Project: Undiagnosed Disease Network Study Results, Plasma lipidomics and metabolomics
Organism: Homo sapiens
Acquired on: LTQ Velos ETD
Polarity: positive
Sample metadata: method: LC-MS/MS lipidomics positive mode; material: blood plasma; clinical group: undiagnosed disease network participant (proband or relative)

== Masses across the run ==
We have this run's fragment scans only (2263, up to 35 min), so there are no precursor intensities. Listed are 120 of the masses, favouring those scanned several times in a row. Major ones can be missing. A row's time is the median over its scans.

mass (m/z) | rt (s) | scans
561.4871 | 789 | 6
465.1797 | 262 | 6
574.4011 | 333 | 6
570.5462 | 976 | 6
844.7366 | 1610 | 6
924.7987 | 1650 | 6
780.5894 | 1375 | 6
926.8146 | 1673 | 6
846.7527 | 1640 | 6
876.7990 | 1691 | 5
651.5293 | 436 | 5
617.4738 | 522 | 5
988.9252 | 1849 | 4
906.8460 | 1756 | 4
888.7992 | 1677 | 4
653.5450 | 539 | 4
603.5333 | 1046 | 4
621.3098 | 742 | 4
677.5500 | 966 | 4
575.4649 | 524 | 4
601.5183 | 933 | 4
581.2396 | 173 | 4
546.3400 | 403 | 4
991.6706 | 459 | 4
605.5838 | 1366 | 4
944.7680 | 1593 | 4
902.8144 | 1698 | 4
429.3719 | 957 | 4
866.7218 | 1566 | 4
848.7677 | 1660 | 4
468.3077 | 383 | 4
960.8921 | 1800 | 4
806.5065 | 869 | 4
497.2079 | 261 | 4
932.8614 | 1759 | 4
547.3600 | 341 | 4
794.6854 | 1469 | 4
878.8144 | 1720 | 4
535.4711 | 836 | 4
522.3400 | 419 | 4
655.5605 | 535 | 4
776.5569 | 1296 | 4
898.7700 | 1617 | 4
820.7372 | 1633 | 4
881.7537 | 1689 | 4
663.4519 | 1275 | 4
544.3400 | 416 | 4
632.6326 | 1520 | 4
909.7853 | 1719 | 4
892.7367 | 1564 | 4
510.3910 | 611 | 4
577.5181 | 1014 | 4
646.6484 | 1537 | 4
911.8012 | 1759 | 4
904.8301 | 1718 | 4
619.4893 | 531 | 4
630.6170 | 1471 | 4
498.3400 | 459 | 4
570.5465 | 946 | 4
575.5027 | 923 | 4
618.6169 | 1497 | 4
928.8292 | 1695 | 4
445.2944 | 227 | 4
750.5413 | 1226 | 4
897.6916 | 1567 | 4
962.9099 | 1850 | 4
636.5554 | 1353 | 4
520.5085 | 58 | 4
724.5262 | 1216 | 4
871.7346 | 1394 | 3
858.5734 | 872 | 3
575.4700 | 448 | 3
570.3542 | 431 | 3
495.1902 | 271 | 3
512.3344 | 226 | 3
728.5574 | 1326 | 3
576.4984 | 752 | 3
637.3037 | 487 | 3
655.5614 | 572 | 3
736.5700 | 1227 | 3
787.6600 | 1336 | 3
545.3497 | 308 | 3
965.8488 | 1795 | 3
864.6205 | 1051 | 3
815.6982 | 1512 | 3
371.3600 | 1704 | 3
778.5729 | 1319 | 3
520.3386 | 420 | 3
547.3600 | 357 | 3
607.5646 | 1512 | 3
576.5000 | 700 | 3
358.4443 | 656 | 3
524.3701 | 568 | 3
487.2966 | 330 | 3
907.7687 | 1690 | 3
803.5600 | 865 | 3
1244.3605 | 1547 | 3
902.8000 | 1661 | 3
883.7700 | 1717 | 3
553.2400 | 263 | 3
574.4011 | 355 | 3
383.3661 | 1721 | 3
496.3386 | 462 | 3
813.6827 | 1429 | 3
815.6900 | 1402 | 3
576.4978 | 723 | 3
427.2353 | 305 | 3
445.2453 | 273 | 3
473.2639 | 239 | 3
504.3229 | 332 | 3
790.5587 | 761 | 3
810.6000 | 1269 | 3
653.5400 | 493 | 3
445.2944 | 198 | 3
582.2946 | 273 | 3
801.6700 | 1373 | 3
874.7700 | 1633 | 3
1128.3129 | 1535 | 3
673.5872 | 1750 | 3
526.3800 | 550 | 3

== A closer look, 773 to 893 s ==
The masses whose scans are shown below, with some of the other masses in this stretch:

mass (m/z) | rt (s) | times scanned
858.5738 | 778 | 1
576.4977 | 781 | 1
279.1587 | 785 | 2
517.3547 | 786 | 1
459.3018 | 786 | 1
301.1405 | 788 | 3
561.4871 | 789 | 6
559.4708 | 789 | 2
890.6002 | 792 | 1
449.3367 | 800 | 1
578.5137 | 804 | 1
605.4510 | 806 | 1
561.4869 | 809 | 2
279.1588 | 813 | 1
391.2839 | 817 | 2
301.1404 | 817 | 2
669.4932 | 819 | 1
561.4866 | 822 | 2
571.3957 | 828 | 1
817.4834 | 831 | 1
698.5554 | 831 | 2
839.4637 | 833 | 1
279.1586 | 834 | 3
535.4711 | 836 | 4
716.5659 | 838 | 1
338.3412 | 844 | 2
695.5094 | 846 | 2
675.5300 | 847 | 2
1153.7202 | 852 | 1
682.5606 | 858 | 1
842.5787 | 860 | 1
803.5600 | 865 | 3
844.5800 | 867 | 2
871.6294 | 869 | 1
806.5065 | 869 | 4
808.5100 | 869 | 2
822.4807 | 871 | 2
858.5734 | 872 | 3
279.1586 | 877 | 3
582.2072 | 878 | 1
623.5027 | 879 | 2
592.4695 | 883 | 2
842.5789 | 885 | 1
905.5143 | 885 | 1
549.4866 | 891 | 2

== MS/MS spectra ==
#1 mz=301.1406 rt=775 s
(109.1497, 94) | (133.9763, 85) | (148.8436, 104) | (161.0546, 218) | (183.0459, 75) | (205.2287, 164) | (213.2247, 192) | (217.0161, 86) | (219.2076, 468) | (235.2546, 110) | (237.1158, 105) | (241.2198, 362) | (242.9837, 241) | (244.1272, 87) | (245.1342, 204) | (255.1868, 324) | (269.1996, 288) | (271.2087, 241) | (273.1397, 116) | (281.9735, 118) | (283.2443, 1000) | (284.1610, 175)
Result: Composition C16H22NaO4+; not identified further. This ion alone may not settle the call. Some main peaks are unassigned, so the spectrum may be mixed.

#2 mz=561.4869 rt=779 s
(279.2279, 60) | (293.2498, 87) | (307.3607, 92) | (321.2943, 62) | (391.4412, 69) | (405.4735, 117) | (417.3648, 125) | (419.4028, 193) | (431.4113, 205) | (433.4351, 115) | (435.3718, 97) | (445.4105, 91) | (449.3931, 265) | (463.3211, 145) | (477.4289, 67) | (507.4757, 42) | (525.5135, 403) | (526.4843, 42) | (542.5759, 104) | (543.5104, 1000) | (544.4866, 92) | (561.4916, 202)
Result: Composition C36H65O4+; not identified further. A better scan would help confirm this. Some main peaks are unassigned, so the spectrum may be mixed.

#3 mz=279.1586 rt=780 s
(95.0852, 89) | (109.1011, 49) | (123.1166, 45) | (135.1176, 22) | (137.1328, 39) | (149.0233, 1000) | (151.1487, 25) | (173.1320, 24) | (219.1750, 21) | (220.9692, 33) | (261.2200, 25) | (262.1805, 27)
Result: Tentatively Dibutyl phthalate, CCCCOC(=O)c1ccccc1C(=O)OCCCC or a related isomer (C16H22O4, [M+H]+). (p = 0.50).
Peaks: 95.0852 C7H11+; 109.1011 C8H13+; 123.1166 C9H15+; 149.0233 C8H5O3+

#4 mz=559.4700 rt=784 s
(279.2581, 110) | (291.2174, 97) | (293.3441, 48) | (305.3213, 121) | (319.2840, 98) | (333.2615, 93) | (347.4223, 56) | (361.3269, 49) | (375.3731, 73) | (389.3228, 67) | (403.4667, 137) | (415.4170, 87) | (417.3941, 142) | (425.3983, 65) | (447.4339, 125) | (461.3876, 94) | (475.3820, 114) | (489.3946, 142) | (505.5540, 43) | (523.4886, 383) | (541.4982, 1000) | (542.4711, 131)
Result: Best ion formula, uncertain: C36H63O4+. A better scan would help confirm this. Some main peaks are unassigned, so the spectrum may be mixed.

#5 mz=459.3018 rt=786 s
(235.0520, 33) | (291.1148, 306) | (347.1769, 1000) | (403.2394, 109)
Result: Best ion formula, uncertain: C28H44O3P+. (p = 0.78).
Ranked candidates for C28H43O3P [M+H]+: bis(2,4-ditert-butylphenyl) hydrogen phosphite, CC(C)(C)c1ccc(OP(O)Oc2ccc(C(C)(C)C)cc2C(C)(C)C)c(C(C)(C)C)c1: 45%; something else: 55%
Peaks: 291.1148 C16H20O3P+; 347.1769 C20H28O3P+; 403.2394 C24H36O3P+ (loss of C4H8)

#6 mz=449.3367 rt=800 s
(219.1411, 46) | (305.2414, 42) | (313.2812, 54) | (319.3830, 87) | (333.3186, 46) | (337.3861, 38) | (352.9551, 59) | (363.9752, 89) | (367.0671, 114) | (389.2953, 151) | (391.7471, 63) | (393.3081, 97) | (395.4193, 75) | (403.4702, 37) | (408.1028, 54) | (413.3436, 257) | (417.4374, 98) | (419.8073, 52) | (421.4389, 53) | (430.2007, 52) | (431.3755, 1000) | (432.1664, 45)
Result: Best ion formula, uncertain: C26H45N2O4+. A better scan would help confirm this. Some main peaks are unassigned, so the spectrum may be mixed.

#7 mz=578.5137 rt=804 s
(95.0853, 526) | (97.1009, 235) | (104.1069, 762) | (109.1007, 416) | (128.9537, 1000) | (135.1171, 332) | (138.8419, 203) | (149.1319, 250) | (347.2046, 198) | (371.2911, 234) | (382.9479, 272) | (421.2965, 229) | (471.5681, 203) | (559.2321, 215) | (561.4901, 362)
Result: Best ion formula, uncertain: C36H68NO4+. A better scan would help confirm this.

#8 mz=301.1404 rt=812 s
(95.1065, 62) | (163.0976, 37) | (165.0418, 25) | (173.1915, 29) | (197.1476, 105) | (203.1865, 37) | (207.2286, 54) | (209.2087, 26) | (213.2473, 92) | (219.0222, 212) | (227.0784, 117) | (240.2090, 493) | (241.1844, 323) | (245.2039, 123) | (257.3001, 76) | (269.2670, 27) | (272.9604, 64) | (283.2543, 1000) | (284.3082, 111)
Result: Best ion formula, uncertain: C16H22NaO4+. A better scan would help confirm this. Some main peaks are unassigned, so the spectrum may be mixed.

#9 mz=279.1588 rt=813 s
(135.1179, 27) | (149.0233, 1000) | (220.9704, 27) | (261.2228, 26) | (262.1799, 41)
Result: Ion C16H23O4+, likely [M+H]+ of C16H22O4; structure open. A better scan would help confirm this. (p = 0.89).
Ranked candidates for C16H22O4 [M+H]+: Dibutyl phthalate, CCCCOC(=O)c1ccccc1C(=O)OCCCC: 27%; Diisobutyl phthalate, CC(C)COC(=O)c1ccccc1C(=O)OCC(C)C: 7%; Octyl hydrogen phthalate, CCCCCCCCOC(=O)c1ccccc1C(=O)O: 5%; something else: 61%
Peaks: 149.0233 C8H5O3+

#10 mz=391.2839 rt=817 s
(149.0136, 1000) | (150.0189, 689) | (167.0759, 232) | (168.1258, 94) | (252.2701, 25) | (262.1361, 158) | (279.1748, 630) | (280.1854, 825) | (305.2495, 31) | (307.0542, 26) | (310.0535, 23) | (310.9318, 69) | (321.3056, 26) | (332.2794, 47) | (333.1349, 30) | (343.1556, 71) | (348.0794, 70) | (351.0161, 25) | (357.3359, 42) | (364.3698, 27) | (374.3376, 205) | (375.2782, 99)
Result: Best ion formula, uncertain: C24H39O4+. A better scan would help confirm this. Some main peaks are unassigned, so the spectrum may be mixed.

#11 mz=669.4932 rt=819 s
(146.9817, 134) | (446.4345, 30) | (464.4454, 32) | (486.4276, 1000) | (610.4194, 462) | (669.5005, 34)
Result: Tentatively the lipid SM 30:1;O2 (C35H71N2O6P, [M+Na]+). (p = 0.54).
Peaks: 146.9817 C2H5NaO4P+; 486.4276 C30H57NNaO2+; 610.4194 C32H62NNaO6P+ (loss of C3H9N); 669.5005 C35H71N2NaO6P+ precursor

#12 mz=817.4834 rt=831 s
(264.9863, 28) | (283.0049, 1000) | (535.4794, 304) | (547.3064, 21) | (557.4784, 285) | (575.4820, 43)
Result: Best ion formula, uncertain: C40H75NaO13P+. A better scan would help confirm this. (p = 0.70).
Peaks: 557.4784 C33H65O6+

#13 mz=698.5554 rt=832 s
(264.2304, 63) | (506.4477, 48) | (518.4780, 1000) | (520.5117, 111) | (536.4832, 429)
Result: Ion C40H76NO8+, likely [M+H]+ of C40H75NO8; structure open. A better scan would help confirm this. (p = 0.92).
Peaks: 518.4780 C30H64NO5+; 536.4832 C37H62NO+

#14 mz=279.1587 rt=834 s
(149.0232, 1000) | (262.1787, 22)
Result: Ion C16H23O4+, likely [M+H]+ of C16H22O4; structure open. (p = 0.98).
Peaks: 149.0232 C8H5O3+

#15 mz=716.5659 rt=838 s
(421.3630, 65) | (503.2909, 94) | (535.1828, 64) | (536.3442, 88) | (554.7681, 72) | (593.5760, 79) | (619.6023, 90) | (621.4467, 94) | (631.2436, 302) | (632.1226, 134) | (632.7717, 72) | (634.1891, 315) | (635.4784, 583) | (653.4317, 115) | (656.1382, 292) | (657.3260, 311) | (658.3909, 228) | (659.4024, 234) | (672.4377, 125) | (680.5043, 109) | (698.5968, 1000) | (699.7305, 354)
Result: Best ion formula, uncertain: C40H78NO9+. A better scan would help confirm this. Some main peaks are unassigned, so the spectrum may be mixed.

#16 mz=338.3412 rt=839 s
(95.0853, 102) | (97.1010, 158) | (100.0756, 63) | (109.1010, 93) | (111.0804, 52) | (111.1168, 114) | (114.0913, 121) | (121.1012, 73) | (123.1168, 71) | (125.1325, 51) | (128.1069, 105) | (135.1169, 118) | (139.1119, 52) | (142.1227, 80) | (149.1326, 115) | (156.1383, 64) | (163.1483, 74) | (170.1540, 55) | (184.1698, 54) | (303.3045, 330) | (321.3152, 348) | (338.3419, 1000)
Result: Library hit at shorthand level: FA 22:1 amide | C22H43NO | [M+H]+.
Peaks: 97.1010 C7H13+; 109.1010 C8H13+; 111.1168 C8H15+; 114.0913 C6H12NO+; 121.1012 C9H13+; 123.1168 C9H15+; 125.1325 C9H17+; 128.1069 C7H14NO+; 135.1169 C10H15+; 139.1119 C9H15O+; 142.1227 C8H16NO+; 149.1326 C11H17+; 156.1383 C9H18NO+; 163.1483 C12H19+; 170.1540 C10H20NO+; 184.1698 C11H22NO+; 303.3045 C22H39+ (loss of H2O + NH3); 321.3152 C22H41O+ (loss of NH3); 338.3419 C22H44NO+ precursor

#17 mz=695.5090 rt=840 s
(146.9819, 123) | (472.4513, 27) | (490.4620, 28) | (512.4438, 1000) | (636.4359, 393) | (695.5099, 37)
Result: Ion C37H73N2NaO6P+, likely [M+Na]+ of C37H73N2O6P; structure open. (p = 0.99).
Peaks: 146.9819 C2H5NaO4P+; 512.4438 C32H59NNaO2+; 636.4359 C34H64NNaO6P+ (loss of C3H9N); 695.5099 C37H73N2NaO6P+ precursor

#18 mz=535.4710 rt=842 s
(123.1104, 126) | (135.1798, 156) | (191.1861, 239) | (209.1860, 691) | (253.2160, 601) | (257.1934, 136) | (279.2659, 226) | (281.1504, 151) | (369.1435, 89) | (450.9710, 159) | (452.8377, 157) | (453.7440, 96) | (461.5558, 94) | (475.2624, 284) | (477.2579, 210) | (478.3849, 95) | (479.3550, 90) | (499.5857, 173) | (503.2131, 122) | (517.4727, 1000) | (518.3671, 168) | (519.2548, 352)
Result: Best ion formula, uncertain: C34H63O4+. Some main peaks are unassigned, so the spectrum may be mixed.

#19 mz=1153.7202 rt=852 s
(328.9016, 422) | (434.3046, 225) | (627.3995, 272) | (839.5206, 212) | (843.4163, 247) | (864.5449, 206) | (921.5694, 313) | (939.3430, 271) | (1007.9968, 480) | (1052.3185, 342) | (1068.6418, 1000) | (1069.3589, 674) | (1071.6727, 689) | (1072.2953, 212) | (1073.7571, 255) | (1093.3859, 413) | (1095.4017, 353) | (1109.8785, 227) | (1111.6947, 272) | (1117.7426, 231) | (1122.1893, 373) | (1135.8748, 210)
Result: Precursor loses HCl to 1117.7426, HPO3 to 1073.7571.

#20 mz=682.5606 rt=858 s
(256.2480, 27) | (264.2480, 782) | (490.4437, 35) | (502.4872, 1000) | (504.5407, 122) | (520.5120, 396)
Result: Composition C40H76NO7+; not identified further. A better scan would help confirm this.

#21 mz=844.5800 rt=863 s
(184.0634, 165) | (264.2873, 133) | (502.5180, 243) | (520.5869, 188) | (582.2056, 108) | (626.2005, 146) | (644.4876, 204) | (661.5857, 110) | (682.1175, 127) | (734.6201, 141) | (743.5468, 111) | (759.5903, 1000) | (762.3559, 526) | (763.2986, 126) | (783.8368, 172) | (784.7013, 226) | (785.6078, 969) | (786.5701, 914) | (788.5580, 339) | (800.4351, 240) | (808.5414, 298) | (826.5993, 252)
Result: Best ion formula, uncertain: C49H83NO8P+. A better scan would help confirm this.

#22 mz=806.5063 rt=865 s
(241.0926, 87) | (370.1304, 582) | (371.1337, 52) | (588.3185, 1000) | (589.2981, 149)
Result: Ion C48H69N3NaO6+, likely [M+Na]+ of C48H69N3O6; structure open. A better scan would help confirm this. (p = 0.75).
Peaks: 588.3185 C36H43N3NaO3+

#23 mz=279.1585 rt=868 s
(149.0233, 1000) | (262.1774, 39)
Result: Tentatively Dibutyl phthalate, CCCCOC(=O)c1ccccc1C(=O)OCCCC or a related isomer (C16H22O4, [M+H]+). (p = 0.51).
Peaks: 149.0233 C8H5O3+

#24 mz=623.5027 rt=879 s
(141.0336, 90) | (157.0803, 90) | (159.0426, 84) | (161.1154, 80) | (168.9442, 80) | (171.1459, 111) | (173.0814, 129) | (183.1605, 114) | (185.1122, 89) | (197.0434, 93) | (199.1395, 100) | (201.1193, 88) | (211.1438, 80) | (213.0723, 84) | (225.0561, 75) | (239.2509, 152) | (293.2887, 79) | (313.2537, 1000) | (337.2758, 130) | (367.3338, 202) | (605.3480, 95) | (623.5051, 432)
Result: Best ion formula, uncertain: C41H67O4+.

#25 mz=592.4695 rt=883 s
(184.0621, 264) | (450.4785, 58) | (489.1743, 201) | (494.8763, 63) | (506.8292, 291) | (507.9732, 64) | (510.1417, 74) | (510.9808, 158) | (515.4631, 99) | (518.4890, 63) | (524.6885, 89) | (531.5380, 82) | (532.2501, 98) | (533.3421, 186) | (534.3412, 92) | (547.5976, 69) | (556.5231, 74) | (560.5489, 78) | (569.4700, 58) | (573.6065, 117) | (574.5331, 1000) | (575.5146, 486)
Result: Composition C32H67NO6P+; not identified further. A better scan would help confirm this. Some main peaks are unassigned, so the spectrum may be mixed.

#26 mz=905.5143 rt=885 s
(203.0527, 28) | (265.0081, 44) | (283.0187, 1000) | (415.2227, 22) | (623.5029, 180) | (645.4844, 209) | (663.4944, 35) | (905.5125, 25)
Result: Lipid PI 38:6 (C47H79O13P, [M+Na]+); chains and positions are not fixed. (p = 0.98).
Peaks: 265.0081 C6H11NaO8P+; 283.0187 C6H13NaO9P+; 623.5029 C41H67O4+; 905.5125 C47H79NaO13P+ precursor

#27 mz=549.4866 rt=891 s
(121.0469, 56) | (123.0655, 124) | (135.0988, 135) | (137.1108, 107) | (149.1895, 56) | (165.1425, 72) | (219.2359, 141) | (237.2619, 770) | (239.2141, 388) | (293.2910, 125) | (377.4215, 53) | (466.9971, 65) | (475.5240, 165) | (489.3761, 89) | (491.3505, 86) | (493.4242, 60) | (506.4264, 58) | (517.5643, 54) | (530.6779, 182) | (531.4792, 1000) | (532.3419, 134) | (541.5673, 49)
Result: Best ion formula, uncertain: C35H65O4+.

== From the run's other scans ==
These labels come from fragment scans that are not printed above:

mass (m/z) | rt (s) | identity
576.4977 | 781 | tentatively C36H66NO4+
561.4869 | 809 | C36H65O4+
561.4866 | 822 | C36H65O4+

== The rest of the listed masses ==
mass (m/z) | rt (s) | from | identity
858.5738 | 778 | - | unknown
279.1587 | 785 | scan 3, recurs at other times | tentatively Dibutyl phthalate or an isomer, C16H22O4 [M+H]+, usually a lab contaminant (perhaps background, or a peak's tail)
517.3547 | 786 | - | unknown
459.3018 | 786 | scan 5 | tentatively C28H44O3P+
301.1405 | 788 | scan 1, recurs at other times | probably C16H22NaO4+ (the spectrum may be mixed) (perhaps background, or a peak's tail)
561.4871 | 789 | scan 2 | probably C36H65O4+ (the spectrum may be mixed)
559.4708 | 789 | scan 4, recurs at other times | tentatively C36H63O4+ (the spectrum may be mixed) (perhaps background, or a peak's tail)
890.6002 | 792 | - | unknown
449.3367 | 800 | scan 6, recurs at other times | tentatively C26H45N2O4+ (the spectrum may be mixed) (perhaps background, or a peak's tail)
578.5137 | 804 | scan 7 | tentatively C36H68NO4+
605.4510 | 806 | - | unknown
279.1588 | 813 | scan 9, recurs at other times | probably C16H22O4 [M+H]+ (perhaps background, or a peak's tail)
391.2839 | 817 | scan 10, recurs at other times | tentatively C24H39O4+ (the spectrum may be mixed) (perhaps background, or a peak's tail)
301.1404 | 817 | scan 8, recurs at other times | tentatively C16H22NaO4+ (the spectrum may be mixed) (perhaps background, or a peak's tail)
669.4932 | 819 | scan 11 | tentatively SM 30:1;O2, C35H71N2O6P [M+Na]+
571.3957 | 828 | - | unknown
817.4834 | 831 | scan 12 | tentatively C40H75NaO13P+
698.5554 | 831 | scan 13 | probably C40H75NO8 [M+H]+
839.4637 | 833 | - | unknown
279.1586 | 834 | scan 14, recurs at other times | probably C16H22O4 [M+H]+ (perhaps background, or a peak's tail)
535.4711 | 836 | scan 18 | tentatively C34H63O4+ (the spectrum may be mixed)
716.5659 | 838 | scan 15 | tentatively C40H78NO9+ (the spectrum may be mixed)
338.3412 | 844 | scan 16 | putatively FA 22:1 amide, C22H43NO [M+H]+, usually a lab contaminant
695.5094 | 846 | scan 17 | probably C37H73N2O6P [M+Na]+
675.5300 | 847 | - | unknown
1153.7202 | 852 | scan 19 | unknown
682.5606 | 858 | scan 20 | probably C40H76NO7+
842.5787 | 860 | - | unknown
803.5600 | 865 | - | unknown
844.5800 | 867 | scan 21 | tentatively C49H83NO8P+
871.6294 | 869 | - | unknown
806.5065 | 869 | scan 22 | probably C48H69N3O6 [M+Na]+
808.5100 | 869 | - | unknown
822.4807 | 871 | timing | probably [M+K]+ of the molecule that gives 806.5065 (C48H69N3O6)
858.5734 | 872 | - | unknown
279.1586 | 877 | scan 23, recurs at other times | tentatively Dibutyl phthalate or an isomer, C16H22O4 [M+H]+, usually a lab contaminant (perhaps background, or a peak's tail)
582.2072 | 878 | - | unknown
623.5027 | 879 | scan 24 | tentatively C41H67O4+
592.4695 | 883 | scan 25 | probably C32H67NO6P+ (the spectrum may be mixed)
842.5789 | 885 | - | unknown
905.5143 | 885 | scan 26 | PI 38:6, C47H79O13P [M+Na]+
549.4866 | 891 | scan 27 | tentatively C35H65O4+

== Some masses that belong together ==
- At 869 s, 2 masses probably come from one molecule, C48H69N3O6: 806.5065 [M+Na]+ and 822.4807 [M+K]+.